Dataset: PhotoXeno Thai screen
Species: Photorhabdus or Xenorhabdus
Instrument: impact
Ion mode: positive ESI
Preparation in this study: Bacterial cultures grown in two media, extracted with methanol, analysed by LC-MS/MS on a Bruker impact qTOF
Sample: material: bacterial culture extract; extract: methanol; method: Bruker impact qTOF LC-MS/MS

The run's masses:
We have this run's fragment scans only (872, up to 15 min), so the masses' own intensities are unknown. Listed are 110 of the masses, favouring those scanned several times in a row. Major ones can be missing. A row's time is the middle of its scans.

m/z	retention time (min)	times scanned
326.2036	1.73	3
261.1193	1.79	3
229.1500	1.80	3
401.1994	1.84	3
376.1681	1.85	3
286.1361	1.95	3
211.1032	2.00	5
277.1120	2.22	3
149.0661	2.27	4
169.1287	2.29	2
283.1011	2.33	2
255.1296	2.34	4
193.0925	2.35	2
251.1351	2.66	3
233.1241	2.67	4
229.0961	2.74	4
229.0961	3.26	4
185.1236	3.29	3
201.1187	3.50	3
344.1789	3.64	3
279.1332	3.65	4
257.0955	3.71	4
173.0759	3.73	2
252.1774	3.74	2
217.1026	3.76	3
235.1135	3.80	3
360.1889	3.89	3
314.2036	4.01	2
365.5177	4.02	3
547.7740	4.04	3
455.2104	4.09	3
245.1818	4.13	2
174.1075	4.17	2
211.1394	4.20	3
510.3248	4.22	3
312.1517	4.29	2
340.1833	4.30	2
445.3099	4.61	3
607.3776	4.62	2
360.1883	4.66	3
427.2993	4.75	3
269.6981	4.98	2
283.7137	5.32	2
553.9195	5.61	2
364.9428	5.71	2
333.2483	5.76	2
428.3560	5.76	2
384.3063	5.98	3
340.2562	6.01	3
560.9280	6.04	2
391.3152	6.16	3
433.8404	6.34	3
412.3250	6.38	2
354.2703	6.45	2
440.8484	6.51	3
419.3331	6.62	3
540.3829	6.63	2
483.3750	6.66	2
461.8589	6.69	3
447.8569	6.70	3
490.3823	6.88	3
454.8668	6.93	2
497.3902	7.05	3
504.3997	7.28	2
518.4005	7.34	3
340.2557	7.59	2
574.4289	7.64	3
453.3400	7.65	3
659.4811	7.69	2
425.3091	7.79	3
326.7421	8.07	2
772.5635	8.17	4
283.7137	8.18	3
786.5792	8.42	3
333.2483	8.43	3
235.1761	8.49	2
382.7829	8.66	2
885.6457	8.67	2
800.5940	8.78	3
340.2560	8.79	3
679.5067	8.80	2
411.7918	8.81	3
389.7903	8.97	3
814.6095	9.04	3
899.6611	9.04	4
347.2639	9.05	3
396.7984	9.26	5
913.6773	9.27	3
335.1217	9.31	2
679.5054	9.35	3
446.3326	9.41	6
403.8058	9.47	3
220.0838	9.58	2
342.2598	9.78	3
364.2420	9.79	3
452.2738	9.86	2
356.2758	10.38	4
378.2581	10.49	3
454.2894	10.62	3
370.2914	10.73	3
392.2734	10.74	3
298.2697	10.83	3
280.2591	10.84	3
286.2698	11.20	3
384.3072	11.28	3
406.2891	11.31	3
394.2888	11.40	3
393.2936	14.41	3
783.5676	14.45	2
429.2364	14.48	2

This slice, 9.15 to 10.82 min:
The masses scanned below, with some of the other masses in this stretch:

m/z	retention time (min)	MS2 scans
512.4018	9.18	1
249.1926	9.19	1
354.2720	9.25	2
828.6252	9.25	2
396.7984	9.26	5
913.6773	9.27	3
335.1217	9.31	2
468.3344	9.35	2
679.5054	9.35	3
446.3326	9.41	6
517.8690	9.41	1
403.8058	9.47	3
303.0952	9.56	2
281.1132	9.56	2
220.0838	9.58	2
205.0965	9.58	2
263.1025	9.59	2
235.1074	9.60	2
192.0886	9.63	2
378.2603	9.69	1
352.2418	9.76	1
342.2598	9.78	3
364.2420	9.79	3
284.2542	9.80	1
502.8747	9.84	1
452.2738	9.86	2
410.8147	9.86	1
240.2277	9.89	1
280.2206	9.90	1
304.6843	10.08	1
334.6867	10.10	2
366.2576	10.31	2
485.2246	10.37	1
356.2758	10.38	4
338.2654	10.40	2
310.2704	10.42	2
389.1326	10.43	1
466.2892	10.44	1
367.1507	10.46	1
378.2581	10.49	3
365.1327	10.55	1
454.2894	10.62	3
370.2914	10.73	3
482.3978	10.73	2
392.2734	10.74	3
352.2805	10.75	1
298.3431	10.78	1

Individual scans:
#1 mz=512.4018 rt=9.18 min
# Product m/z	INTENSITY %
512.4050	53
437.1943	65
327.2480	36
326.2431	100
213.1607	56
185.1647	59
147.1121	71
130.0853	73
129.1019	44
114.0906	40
Likely formula C28H53N3O5 ([M+H]+, ion C28H54N3O5+). This scan alone may not settle the call.
Peaks: m/z 114.0906 C6H12NO+; m/z 130.0853 C6H12NO2+; m/z 147.1121 C6H15N2O2+; m/z 185.1647 C10H21N2O+; m/z 326.2431 C17H32N3O3+; m/z 512.4050 C28H54N3O5+ (precursor)

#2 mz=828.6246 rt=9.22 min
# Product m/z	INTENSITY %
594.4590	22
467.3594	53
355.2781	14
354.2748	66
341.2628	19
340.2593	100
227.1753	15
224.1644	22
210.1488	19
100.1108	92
Ion formula probably C46H82N7O6+.
Peaks: m/z 100.1108 C6H14N+; m/z 210.1488 C12H20NO2+; m/z 224.1644 C13H22NO2+; m/z 227.1753 C12H23N2O2+

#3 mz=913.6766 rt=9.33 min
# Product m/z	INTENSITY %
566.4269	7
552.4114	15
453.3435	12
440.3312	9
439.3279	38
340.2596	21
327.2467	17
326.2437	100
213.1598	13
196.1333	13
Likely formula C50H88N8O7 ([M+H]+, ion C50H89N8O7+). This scan alone may not settle the call.
Possible structures for C50H88N8O7 [M+H]+ (probability): CC(C)C(NC(=O)C(C(C)C)N(C)C)C(=O)N(C)C(C(=O)N(C)C(C(=O)N(C)C(C(=O)N(C)C(C(=O)N(C)C(C(=O)NCCc1ccccc1)C(C)C)C(C)C)C(C)C)C(C)C)C(C)C (in silico): 10%; CNC(CC(C)C)C(=O)N(C)C(C(=O)NC(C(=O)N(C)C(C(=O)N(C)C(C(=O)N(C)C(C(=O)N(C)C(C(=O)NCCc1ccccc1)C(C)C)C(C)C)C(C)C)C(C)C)C(C)C)C(C)C: 5%; something else: 85%
Peaks: m/z 196.1333 C11H18NO2+

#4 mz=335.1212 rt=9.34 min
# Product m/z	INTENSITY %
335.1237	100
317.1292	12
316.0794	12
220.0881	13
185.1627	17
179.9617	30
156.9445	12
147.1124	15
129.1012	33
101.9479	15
Ion formula probably C16H19N2O6+. This scan alone may not settle the call.

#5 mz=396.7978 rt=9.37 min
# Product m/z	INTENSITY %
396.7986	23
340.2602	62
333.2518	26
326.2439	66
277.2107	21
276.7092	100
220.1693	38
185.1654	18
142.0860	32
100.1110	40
Fragments with one fitting formula: 100.1110 C6H14N+.

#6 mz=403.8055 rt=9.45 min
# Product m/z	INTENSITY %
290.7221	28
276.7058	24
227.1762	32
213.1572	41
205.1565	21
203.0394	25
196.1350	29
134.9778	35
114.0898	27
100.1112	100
Fragments with one fitting formula: 100.1112 C6H14N+.

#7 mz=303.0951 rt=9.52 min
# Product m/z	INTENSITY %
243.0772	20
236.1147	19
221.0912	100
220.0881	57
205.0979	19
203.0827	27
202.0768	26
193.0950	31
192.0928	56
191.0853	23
Ion formula probably C18H16NaO3+. Another ion of the same compound would help confirm this.
Peaks: m/z 191.0853 C15H11+; m/z 221.0912 C14H14NaO+; m/z 243.0772 C16H12NaO+

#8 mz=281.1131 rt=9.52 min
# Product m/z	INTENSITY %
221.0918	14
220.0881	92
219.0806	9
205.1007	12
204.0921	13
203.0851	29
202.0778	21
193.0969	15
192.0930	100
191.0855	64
[M+H]+ of C18H16O3, probably xenofuranone, COC1=C(c2ccccc2)C(Cc2ccccc2)OC1=O. This scan alone may not settle the call.
Possible structures for C18H16O3 [M+H]+ (probability): xenofuranone, COC1=C(c2ccccc2)C(Cc2ccccc2)OC1=O: 73%; 2-methoxy-5,5-diphenylpenta-2,4-dienoic acid, COC(=CC=C(c1ccccc1)c1ccccc1)C(=O)O: 3%; something else: 24%
Peaks: m/z 191.0855 C15H11+; m/z 203.0851 C16H11+; m/z 205.1007 C16H13+; m/z 219.0806 C16H11O+

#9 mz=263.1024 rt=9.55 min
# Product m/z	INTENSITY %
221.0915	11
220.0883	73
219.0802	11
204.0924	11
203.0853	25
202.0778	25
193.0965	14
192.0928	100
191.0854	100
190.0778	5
Comes out with scan 8, and the two masses fit one molecule, C18H16O3, as [M+H]+ there and [M+H-H2O]+ here. Without that clue: Candidate ion formulas, none certain: C18H15O2+, score 0.21; C16H16NaO2+, score 0.09.

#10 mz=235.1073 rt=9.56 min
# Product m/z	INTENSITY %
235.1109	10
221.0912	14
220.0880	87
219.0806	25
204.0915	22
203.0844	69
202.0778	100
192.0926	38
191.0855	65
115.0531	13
Composition C17H15O+; not identified further. This scan alone may not settle the call.
Peaks: m/z 115.0531 C9H7+; m/z 191.0855 C15H11+; m/z 203.0844 C16H11+; m/z 219.0806 C16H11O+; m/z 235.1109 C17H15O+ (precursor)

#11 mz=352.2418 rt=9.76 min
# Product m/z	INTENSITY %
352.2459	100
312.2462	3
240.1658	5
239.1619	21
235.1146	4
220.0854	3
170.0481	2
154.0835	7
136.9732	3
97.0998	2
Likely formula C18H35NO4 ([M+Na]+, ion C18H35NNaO4+). Another ion of the same compound would help confirm this.
Peaks: m/z 97.0998 C7H13+; m/z 352.2459 C18H35NNaO4+ (precursor)

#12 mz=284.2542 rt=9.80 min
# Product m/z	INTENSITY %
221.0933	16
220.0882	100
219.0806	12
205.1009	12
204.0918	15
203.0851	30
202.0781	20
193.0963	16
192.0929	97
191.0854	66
Ion formula probably C17H34NO2+. This scan alone may not settle the call. Some main peaks are unassigned, so the spectrum may be mixed.

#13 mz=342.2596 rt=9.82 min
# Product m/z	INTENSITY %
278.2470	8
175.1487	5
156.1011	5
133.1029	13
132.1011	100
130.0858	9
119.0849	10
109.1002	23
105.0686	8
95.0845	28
Ion formula probably C19H36NO4+.
Peaks: m/z 95.0845 C7H11+; m/z 105.0686 C8H9+; m/z 109.1002 C8H13+; m/z 119.0849 C9H11+; m/z 130.0858 C6H12NO2+; m/z 132.1011 C6H14NO2+; m/z 156.1011 C8H14NO2+; m/z 175.1487 C13H19+; m/z 278.2470 C18H32NO+

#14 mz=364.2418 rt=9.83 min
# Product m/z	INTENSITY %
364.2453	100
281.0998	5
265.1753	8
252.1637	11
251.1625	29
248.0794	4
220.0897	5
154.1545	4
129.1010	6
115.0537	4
Ion formula probably C19H35NNaO4+. Another ion of the same compound would help confirm this.

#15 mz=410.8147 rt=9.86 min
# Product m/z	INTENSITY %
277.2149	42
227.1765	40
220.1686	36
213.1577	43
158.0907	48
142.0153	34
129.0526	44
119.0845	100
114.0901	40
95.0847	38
Unassigned.

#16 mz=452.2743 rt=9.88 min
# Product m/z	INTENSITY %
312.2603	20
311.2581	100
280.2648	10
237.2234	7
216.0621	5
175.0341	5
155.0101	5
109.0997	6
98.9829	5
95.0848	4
LPE 16:1, C21H42NO7P, [M+H]+; lysophosphatidylethanolamine by its class-specific fragments. The chain is known only by its carbons and double bonds.
Peaks: m/z 95.0848 C7H11+; m/z 98.9829 H4O4P+; m/z 109.0997 C8H13+; m/z 175.0341 C3H12O6P+; m/z 280.2648 C18H34NO+; m/z 311.2581 C19H35O3+

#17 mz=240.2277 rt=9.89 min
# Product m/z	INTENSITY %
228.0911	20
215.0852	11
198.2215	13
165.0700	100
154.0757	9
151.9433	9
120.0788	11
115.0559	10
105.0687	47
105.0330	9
Ion formula probably C15H30NO+. This scan alone may not settle the call. Some main peaks are unassigned, so the spectrum may be mixed.

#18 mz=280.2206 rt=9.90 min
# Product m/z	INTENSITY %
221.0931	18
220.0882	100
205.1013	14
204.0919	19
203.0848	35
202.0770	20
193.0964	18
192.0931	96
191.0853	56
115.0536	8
Ion formula probably C15H31NNaO2+. Another ion of the same compound would help confirm this. Some main peaks are unassigned, so the spectrum may be mixed.

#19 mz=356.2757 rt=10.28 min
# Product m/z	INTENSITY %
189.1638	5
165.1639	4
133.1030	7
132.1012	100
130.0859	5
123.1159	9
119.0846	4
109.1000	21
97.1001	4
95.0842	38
Likely formula C20H37NO4 ([M+H]+, ion C20H38NO4+).
Peaks: m/z 95.0842 C7H11+; m/z 97.1001 C7H13+; m/z 109.1000 C8H13+; m/z 119.0846 C9H11+; m/z 123.1159 C9H15+; m/z 130.0859 C6H12NO2+; m/z 132.1012 C6H14NO2+; m/z 165.1639 C12H21+; m/z 189.1638 C14H21+

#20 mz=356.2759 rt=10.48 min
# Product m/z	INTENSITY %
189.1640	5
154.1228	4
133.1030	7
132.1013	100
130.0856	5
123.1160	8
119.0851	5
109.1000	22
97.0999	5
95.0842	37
Likely formula C20H37NO4 ([M+H]+, ion C20H38NO4+).
Peaks: m/z 95.0842 C7H11+; m/z 97.0999 C7H13+; m/z 109.1000 C8H13+; m/z 119.0851 C9H11+; m/z 123.1160 C9H15+; m/z 130.0856 C6H12NO2+; m/z 132.1013 C6H14NO2+; m/z 154.1228 C9H16NO+; m/z 189.1640 C14H21+

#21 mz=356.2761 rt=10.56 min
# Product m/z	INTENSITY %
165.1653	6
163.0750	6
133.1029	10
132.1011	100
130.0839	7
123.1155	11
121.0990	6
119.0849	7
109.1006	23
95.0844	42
Likely formula C20H37NO4 ([M+H]+, ion C20H38NO4+).
Peaks: m/z 95.0844 C7H11+; m/z 109.1006 C8H13+; m/z 119.0849 C9H11+; m/z 121.0990 C9H13+; m/z 123.1155 C9H15+; m/z 130.0839 C6H12NO2+; m/z 132.1011 C6H14NO2+; m/z 163.0750 C10H11O2+

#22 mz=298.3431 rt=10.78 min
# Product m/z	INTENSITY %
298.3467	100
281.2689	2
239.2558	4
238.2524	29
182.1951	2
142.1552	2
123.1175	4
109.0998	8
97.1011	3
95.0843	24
Fragments with one fitting formula: 97.1011 C7H13+.

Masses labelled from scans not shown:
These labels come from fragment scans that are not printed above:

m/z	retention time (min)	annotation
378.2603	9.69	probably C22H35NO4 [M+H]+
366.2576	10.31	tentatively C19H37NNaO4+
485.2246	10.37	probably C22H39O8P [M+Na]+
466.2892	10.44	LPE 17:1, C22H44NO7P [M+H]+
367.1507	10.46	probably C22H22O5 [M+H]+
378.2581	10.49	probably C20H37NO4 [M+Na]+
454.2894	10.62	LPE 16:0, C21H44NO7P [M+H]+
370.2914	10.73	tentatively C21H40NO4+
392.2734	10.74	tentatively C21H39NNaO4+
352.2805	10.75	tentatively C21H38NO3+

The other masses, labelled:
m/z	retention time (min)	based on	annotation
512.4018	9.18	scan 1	probably C28H53N3O5 [M+H]+
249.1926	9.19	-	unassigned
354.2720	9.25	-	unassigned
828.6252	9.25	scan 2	tentatively C46H82N7O6+
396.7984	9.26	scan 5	unassigned
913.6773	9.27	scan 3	probably C50H88N8O7 [M+H]+
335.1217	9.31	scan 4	tentatively C16H19N2O6+
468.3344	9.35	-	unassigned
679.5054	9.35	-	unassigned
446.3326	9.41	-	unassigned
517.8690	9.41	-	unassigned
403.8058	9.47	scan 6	unassigned
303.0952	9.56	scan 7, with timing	probably [M+Na]+ of the molecule that gives 281.1132 (likely xenofuranone)
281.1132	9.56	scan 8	likely xenofuranone, C18H16O3 [M+H]+
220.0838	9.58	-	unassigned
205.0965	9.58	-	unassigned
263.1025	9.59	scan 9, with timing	probably [M+H-H2O]+ of the molecule that gives 281.1132 (likely xenofuranone)
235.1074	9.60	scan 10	probably C17H15O+
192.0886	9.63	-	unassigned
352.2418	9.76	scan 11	probably C18H35NO4 [M+Na]+
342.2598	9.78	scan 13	tentatively C19H36NO4+
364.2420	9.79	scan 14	tentatively C19H35NNaO4+
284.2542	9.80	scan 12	tentatively C17H34NO2+ (the spectrum may be mixed)
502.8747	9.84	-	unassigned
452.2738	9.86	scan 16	LPE 16:1, C21H42NO7P [M+H]+
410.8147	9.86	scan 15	unassigned
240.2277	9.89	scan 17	tentatively C15H30NO+ (the spectrum may be mixed)
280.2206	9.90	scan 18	tentatively C15H31NNaO2+ (the spectrum may be mixed)
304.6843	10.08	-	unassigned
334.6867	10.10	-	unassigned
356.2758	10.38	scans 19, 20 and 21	probably C20H37NO4 [M+H]+
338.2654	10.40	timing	probably [M+H-H2O]+ of the molecule that gives 356.2758 (C20H37NO4)
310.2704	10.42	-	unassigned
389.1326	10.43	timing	probably [M+Na]+ of the molecule that gives 367.1507 (C22H22O5)
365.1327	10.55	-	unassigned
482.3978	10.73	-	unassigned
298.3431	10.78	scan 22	unassigned

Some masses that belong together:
- At 9.56 min, 3 masses probably come from one molecule, likely xenofuranone (C18H16O3): 281.1132 [M+H]+, 303.0952 [M+Na]+ and 263.1025 [M+H-H2O]+.
- At 10.38 min, 2 masses probably come from one molecule, C20H37NO4: 356.2758 [M+H]+ and 338.2654 [M+H-H2O]+.
- At 10.46 min, 2 masses probably come from one molecule, C22H22O5: 367.1507 [M+H]+ and 389.1326 [M+Na]+.